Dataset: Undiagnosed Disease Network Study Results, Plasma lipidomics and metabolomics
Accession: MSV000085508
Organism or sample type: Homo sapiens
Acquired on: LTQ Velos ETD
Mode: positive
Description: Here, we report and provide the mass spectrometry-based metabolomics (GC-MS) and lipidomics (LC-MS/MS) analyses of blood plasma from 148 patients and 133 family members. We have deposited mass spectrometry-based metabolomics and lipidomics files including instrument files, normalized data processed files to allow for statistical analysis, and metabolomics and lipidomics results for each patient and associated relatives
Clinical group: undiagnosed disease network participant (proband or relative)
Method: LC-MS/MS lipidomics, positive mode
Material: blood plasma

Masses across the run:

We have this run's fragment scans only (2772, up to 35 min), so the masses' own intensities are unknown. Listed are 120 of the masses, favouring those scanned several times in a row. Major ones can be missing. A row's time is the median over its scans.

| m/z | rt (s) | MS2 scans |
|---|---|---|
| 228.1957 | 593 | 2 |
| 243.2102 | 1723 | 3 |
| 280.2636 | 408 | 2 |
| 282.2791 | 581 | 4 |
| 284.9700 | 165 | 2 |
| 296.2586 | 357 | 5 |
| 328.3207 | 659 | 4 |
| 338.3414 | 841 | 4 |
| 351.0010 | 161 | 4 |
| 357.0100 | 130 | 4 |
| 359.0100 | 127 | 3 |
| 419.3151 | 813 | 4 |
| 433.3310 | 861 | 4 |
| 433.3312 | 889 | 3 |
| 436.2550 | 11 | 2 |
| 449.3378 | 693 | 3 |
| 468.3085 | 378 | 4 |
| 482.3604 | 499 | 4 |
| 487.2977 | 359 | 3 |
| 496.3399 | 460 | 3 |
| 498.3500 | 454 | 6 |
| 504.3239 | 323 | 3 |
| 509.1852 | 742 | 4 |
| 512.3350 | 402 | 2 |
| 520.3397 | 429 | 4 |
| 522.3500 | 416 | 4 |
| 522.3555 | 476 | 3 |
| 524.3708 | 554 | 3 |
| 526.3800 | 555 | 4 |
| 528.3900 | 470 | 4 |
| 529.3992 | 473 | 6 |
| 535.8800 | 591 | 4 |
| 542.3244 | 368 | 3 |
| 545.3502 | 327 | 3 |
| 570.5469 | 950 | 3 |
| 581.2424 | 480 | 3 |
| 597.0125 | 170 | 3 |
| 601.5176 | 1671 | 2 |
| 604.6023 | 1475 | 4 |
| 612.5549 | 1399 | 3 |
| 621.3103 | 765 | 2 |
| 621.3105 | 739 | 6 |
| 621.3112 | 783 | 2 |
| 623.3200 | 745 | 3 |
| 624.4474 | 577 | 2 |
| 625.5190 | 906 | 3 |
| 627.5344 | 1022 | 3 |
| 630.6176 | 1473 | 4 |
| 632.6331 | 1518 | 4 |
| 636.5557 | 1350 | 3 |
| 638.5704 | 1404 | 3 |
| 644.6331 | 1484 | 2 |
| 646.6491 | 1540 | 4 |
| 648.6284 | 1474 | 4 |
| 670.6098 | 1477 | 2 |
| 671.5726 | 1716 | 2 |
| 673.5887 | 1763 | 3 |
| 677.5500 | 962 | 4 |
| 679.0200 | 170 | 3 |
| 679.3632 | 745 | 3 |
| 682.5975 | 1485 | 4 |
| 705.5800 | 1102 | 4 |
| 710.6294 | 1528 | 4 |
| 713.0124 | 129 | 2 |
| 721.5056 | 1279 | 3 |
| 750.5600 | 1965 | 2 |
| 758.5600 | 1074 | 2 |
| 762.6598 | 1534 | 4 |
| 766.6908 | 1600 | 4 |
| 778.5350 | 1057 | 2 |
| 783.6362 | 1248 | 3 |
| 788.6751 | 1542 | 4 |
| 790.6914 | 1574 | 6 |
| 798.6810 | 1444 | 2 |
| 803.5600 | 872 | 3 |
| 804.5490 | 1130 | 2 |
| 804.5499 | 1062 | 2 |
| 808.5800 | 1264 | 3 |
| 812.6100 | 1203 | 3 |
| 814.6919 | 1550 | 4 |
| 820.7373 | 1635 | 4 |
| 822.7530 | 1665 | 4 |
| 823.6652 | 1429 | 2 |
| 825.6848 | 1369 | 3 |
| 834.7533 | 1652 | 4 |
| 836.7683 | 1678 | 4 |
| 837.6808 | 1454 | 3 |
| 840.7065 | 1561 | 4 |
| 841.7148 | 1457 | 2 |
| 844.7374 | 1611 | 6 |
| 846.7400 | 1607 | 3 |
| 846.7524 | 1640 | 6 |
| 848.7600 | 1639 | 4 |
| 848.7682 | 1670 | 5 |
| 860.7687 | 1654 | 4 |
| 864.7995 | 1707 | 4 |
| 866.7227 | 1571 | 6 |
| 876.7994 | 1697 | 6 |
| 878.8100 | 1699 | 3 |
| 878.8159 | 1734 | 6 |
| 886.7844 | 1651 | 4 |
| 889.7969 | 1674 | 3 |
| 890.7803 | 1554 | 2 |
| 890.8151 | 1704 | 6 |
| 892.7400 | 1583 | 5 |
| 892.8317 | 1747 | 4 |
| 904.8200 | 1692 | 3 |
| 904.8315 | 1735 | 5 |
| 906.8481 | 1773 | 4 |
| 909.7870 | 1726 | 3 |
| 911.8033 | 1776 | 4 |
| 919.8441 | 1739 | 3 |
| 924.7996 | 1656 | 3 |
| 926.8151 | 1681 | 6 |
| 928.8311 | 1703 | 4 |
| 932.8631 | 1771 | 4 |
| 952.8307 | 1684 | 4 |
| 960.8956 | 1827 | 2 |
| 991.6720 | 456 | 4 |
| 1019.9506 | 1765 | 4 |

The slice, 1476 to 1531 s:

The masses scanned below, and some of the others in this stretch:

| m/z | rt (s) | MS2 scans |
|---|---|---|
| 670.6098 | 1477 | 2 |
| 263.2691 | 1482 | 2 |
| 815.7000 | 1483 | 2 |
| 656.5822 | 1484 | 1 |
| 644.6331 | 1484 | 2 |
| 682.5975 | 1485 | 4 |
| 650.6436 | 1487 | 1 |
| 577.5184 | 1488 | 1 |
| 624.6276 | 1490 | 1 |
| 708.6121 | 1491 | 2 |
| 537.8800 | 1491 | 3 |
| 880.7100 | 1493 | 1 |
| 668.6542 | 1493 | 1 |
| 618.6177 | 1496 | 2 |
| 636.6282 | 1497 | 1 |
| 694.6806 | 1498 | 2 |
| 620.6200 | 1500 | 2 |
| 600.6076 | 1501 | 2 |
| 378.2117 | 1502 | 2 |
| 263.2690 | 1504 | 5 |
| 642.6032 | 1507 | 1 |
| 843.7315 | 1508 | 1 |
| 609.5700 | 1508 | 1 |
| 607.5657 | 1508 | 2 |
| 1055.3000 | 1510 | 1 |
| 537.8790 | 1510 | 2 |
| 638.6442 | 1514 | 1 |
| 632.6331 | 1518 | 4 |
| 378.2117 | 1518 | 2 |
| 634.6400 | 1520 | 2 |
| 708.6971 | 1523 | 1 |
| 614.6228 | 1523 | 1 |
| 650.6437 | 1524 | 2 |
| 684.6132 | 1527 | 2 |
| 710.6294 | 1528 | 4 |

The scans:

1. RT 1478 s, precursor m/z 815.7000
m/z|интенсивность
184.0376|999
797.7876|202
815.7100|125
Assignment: Best ion formula, uncertain: C47H96N2O6P+.
Fragment ions:
- 184.0376 = C4H11NO5P+

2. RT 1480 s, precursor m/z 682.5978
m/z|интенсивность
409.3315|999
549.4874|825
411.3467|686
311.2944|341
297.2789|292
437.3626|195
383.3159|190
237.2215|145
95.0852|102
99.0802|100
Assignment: triacylglycerol; TG 38:1; C41H76O6; [M+NH4]+. Sum composition; the individual chains are not resolved.
Fragment ions:
- 95.0852 = C7H11+
- 99.0802 = C6H11O+
- 237.2215 = C16H29O+
- 297.2789 = C19H37O2+
- 311.2944 = C20H39O2+
- 383.3159 = C23H43O4+
- 409.3315 = C25H45O4+
- 411.3467 = C25H47O4+
- 437.3626 = C27H49O4+
- 549.4874 = C35H65O4+

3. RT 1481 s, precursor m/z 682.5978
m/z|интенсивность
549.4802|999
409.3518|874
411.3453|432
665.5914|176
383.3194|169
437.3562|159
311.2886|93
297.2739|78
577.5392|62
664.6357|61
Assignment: Ion formula C41H80NO6+; adduct and structure open. This scan alone may not settle the call.

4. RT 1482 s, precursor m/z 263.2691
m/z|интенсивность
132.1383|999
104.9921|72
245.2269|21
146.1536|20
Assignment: Best ion formula, uncertain: C14H35N2O2+.
Fragment ions:
- 132.1383 = C7H18NO+

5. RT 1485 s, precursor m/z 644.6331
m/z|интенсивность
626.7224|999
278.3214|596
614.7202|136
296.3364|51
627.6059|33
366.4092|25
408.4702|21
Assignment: Ion formula C43H82NO2+; adduct and structure open. This scan alone may not settle the call. Some main peaks are unassigned, so the spectrum may be mixed.

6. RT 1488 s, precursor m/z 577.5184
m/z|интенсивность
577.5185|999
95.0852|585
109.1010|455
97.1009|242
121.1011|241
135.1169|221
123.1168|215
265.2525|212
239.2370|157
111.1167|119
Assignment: Ion formula C37H69O4+; adduct and structure open. Class: Glycerolipids.
Fragment ions:
- 95.0852 = C7H11+
- 97.1009 = C7H13+
- 109.1010 = C8H13+
- 111.1167 = C8H15+
- 121.1011 = C9H13+
- 123.1168 = C9H15+
- 135.1169 = C10H15+
- 239.2370 = C16H31O+
- 265.2525 = C18H33O+
- 577.5185 = C37H69O4+ precursor

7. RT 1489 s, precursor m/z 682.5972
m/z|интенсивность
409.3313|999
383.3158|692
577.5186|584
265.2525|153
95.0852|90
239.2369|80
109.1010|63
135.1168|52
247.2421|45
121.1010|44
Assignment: C41H80NO6+; most likely C41H76O6 as [M+NH4]+. No structure assigned. Class: Glycerolipids.
Fragment ions:
- 95.0852 = C7H11+
- 109.1010 = C8H13+
- 121.1010 = C9H13+
- 135.1168 = C10H15+
- 239.2369 = C16H31O+
- 247.2421 = C18H31+
- 265.2525 = C18H33O+
- 383.3158 = C23H43O4+
- 409.3313 = C25H45O4+
- 577.5186 = C37H69O4+

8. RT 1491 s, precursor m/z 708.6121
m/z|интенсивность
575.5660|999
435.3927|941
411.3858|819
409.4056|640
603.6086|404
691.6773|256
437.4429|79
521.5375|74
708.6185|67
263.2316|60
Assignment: Ion formula C43H82NO6+; adduct and structure open. Class: Glycerolipids. This scan alone may not settle the call.
Fragment ions:
- 409.4056 = C27H53O2+
- 603.6086 = C41H79O2+
- 708.6185 = C43H82NO6+ precursor

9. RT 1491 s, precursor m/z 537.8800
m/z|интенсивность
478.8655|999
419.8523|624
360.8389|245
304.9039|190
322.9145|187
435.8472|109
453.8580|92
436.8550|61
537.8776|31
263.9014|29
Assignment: Reads as inorganic or metal-containing ion.

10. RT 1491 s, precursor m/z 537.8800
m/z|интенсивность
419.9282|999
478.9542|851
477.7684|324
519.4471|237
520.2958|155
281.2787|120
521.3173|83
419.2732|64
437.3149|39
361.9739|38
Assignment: Reads as inorganic or metal-containing ion. This scan alone may not settle the call.

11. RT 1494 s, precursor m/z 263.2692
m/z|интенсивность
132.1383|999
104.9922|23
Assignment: Best ion formula, uncertain: C14H35N2O2+.
Fragment ions:
- 132.1383 = C7H18NO+

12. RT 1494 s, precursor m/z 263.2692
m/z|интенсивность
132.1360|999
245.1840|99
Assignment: Best ion formula, uncertain: C14H35N2O2+. This scan alone may not settle the call. Some main peaks are unassigned, so the spectrum may be mixed.

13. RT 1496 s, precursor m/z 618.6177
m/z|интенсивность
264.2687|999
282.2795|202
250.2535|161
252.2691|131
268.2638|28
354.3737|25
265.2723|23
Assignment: Lipid: Cer 18:1;O2/23:0 (C41H81NO3, [M+H-H2O]+).
Fragment ions:
- 250.2535 = C17H32N+
- 252.2691 = C17H34N+
- 264.2687 = C18H34N+
- 282.2795 = C18H36NO+

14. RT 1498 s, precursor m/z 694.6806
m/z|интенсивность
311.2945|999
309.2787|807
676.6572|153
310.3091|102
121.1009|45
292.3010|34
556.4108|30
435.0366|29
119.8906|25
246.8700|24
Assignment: Formula candidates: C43H88N3O3+ 0.74. Top candidate: [M+H]+ of C43H87N3O3. Assuming C43H88N3O3+: assigned ions: 311.2945 C20H39O2+, 310.3091 C20H40NO+, 309.2787 C20H37O2+, 121.1009 C9H13+.

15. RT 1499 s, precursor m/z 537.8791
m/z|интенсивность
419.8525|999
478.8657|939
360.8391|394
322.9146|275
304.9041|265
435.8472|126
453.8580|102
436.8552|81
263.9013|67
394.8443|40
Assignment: Reads as inorganic or metal-containing ion.

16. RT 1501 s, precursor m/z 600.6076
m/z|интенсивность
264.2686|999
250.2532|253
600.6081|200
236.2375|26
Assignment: Best ion formula, uncertain: C41H78NO+. Another ion of the same compound would help confirm this.
Fragment ions:
- 250.2532 = C17H32N+
- 264.2686 = C18H34N+
- 600.6081 = C41H78NO+ precursor

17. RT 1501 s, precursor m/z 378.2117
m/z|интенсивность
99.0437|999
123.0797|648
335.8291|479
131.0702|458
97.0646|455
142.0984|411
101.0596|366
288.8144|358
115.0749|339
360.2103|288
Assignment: Best ion formula, uncertain: C17H32NO8+. The call may need more than this one scan.
Fragment ions:
- 97.0646 = C6H9O+
- 99.0437 = C5H7O2+
- 101.0596 = C5H9O2+
- 115.0749 = C6H11O2+
- 123.0797 = C8H11O+
- 131.0702 = C6H11O3+

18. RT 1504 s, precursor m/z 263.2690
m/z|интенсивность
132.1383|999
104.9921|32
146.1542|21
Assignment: Best ion formula, uncertain: C14H35N2O2+.
Fragment ions:
- 132.1383 = C7H18NO+

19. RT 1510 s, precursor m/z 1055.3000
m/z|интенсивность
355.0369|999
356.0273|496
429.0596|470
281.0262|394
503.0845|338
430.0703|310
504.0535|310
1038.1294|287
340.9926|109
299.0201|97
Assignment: Reads as siloxane background ion. This scan alone may not settle the call.

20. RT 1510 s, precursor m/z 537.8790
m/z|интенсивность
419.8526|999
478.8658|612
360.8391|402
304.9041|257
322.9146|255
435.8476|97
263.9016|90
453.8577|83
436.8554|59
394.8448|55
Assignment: Reads as inorganic or metal-containing ion.

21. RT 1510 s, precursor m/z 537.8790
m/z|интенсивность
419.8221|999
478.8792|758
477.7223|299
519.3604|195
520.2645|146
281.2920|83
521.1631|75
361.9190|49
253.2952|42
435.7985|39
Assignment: Reads as inorganic or metal-containing ion. This scan alone may not settle the call.

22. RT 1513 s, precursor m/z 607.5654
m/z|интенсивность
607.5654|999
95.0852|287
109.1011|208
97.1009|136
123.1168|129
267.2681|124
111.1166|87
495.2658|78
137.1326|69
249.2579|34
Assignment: Ion formula C39H75O4+; adduct and structure open. Class: Glycerolipids.
Fragment ions:
- 95.0852 = C7H11+
- 97.1009 = C7H13+
- 109.1011 = C8H13+
- 111.1166 = C8H15+
- 123.1168 = C9H15+
- 137.1326 = C10H17+
- 249.2579 = C18H33+
- 267.2681 = C18H35O+
- 607.5654 = C39H75O4+ precursor

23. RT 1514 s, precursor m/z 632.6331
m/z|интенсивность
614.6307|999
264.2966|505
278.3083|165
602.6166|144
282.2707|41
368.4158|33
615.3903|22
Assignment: Reads as inorganic or metal-containing ion.

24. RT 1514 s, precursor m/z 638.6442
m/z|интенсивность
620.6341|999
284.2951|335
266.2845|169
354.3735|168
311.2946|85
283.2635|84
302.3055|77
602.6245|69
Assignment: Probably Cer 41:0;O2, C41H83NO3, as [M+H]+.
Fragment ions:
- 266.2845 = C18H36N+
- 283.2635 = C18H35O2+
- 284.2951 = C18H38NO+
- 302.3055 = C18H40NO2+
- 311.2946 = C20H39O2+
- 354.3735 = C23H48NO+
- 602.6245 = C41H80NO+
- 620.6341 = C41H82NO2+

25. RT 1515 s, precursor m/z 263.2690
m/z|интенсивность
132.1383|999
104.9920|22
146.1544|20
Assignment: Best ion formula, uncertain: C14H35N2O2+.
Fragment ions:
- 132.1383 = C7H18NO+

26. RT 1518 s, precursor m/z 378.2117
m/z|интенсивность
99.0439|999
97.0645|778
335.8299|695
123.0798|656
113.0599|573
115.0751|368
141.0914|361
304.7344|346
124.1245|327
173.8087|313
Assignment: Best ion formula, uncertain: C17H32NO8+. This scan alone may not settle the call.
Chance of each structure for C17H28O8 [M+NH4]+:
- CC(=O)OCC1OC(OCCCCC(=O)O)C(C)C(C)C1OC(C)=O: 0.18
- CCCC(=O)OCC1OC(OC)C(OC(=O)CCC(=O)O)C(C)C1C: 0.03
- CC(=O)OCC1OC(OCCCCC(=O)O)C(OC(C)=O)C(C)C1C: 0.03
- something else: 0.76
Fragment ions:
- 97.0645 = C6H9O+
- 99.0439 = C5H7O2+
- 113.0599 = C6H9O2+
- 115.0751 = C6H11O2+
- 123.0798 = C8H11O+
- 141.0914 = C8H13O2+

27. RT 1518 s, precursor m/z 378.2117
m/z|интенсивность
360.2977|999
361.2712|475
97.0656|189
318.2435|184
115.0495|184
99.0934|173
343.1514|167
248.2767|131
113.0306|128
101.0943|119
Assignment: Best ion formula, uncertain: C17H32NO8+. This scan alone may not settle the call.

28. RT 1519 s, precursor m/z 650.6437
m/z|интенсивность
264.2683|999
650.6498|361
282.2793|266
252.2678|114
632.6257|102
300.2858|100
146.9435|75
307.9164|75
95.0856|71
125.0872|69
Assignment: Cer 18:1;O2/24:0, C42H83NO3, [M+H]+; ceramide by its class-specific fragments.
Fragment ions:
- 95.0856 = C7H11+
- 252.2678 = C17H34N+
- 264.2683 = C18H34N+
- 282.2793 = C18H36NO+
- 650.6498 = C42H84NO3+ precursor

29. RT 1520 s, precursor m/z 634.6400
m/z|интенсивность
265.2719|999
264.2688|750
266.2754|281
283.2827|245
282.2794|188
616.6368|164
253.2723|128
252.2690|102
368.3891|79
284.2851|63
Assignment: Best ion formula, uncertain: C42H82NO2+. The selected precursor is its M+2 isotope peak.

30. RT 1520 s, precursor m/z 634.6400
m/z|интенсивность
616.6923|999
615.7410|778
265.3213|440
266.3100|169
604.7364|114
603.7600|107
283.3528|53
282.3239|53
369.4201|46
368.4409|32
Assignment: Best ion formula, uncertain: C42H82NO2+. The selected precursor is its M+2 isotope peak.

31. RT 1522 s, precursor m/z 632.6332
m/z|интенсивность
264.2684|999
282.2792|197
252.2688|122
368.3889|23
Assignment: ceramide; Cer 18:1;O2/24:0; C42H83NO3; [M+H-H2O]+.
Fragment ions:
- 252.2688 = C17H34N+
- 264.2684 = C18H34N+
- 282.2792 = C18H36NO+

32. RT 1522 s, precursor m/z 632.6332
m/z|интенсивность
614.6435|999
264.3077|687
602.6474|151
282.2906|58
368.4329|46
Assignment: Ion formula C42H82NO2+; adduct and structure open. This scan alone may not settle the call. Some main peaks are unassigned, so the spectrum may be mixed.

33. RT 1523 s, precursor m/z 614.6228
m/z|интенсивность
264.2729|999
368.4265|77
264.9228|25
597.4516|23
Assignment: Best ion formula, uncertain: C42H80NO+. Another ion of the same compound would help confirm this. Some main peaks are unassigned, so the spectrum may be mixed.

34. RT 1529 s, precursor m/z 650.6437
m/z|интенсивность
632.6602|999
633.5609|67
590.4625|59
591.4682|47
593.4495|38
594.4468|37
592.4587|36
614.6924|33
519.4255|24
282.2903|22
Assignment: Ion formula C42H84NO3+; adduct and structure open. This scan alone may not settle the call. Some main peaks are unassigned, so the spectrum may be mixed.

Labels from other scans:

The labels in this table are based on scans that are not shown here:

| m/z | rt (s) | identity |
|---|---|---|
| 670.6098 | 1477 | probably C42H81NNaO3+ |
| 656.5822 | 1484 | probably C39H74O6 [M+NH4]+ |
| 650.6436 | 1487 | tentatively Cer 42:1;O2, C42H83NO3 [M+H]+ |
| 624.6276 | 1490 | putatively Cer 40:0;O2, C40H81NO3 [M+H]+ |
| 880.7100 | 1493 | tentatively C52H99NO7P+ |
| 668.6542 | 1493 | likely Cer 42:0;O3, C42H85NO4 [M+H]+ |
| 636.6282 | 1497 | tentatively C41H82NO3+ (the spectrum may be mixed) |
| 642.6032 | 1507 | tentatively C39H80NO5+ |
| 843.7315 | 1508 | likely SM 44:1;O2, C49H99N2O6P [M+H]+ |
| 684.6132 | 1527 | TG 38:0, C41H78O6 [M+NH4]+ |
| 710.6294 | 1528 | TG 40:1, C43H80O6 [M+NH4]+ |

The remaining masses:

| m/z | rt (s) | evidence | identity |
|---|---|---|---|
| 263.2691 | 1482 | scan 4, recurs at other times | tentatively C14H35N2O2+ (perhaps background, or a peak's tail) |
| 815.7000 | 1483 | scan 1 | tentatively C47H96N2O6P+ |
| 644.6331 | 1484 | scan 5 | probably C43H82NO2+ (the spectrum may be mixed) |
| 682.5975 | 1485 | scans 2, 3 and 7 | TG 38:1, C41H76O6 [M+NH4]+ |
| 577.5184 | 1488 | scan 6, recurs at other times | C37H69O4+ (perhaps background, or a peak's tail) |
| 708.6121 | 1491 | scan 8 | probably C43H82NO6+ |
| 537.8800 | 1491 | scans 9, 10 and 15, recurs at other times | probably an inorganic or metal-containing ion (perhaps background, or a peak's tail) |
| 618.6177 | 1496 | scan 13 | Cer 18:1;O2/23:0, C41H81NO3 [M+H-H2O]+ |
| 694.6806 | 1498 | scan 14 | unknown |
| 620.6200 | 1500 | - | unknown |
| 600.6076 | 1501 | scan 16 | tentatively C41H78NO+ |
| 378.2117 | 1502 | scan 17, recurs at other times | tentatively C17H32NO8+ (perhaps background, or a peak's tail) |
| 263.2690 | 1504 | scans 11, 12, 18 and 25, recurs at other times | tentatively C14H35N2O2+ (perhaps background, or a peak's tail) |
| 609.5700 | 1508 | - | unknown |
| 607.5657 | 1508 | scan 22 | C39H75O4+ |
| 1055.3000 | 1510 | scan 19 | probably a siloxane background ion |
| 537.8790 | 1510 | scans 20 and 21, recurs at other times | probably an inorganic or metal-containing ion (perhaps background, or a peak's tail) |
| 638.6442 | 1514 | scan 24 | likely Cer 41:0;O2, C41H83NO3 [M+H]+ |
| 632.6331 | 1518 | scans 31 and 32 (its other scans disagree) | Cer 18:1;O2/24:0, C42H83NO3 [M+H-H2O]+ |
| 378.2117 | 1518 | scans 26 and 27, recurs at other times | tentatively C17H32NO8+ (perhaps background, or a peak's tail) |
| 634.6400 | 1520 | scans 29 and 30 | perhaps an isotope peak of C42H82NO2+ |
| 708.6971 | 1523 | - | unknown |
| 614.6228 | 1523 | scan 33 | tentatively C42H80NO+ (the spectrum may be mixed) |
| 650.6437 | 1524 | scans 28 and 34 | Cer 18:1;O2/24:0, C42H83NO3 [M+H]+ |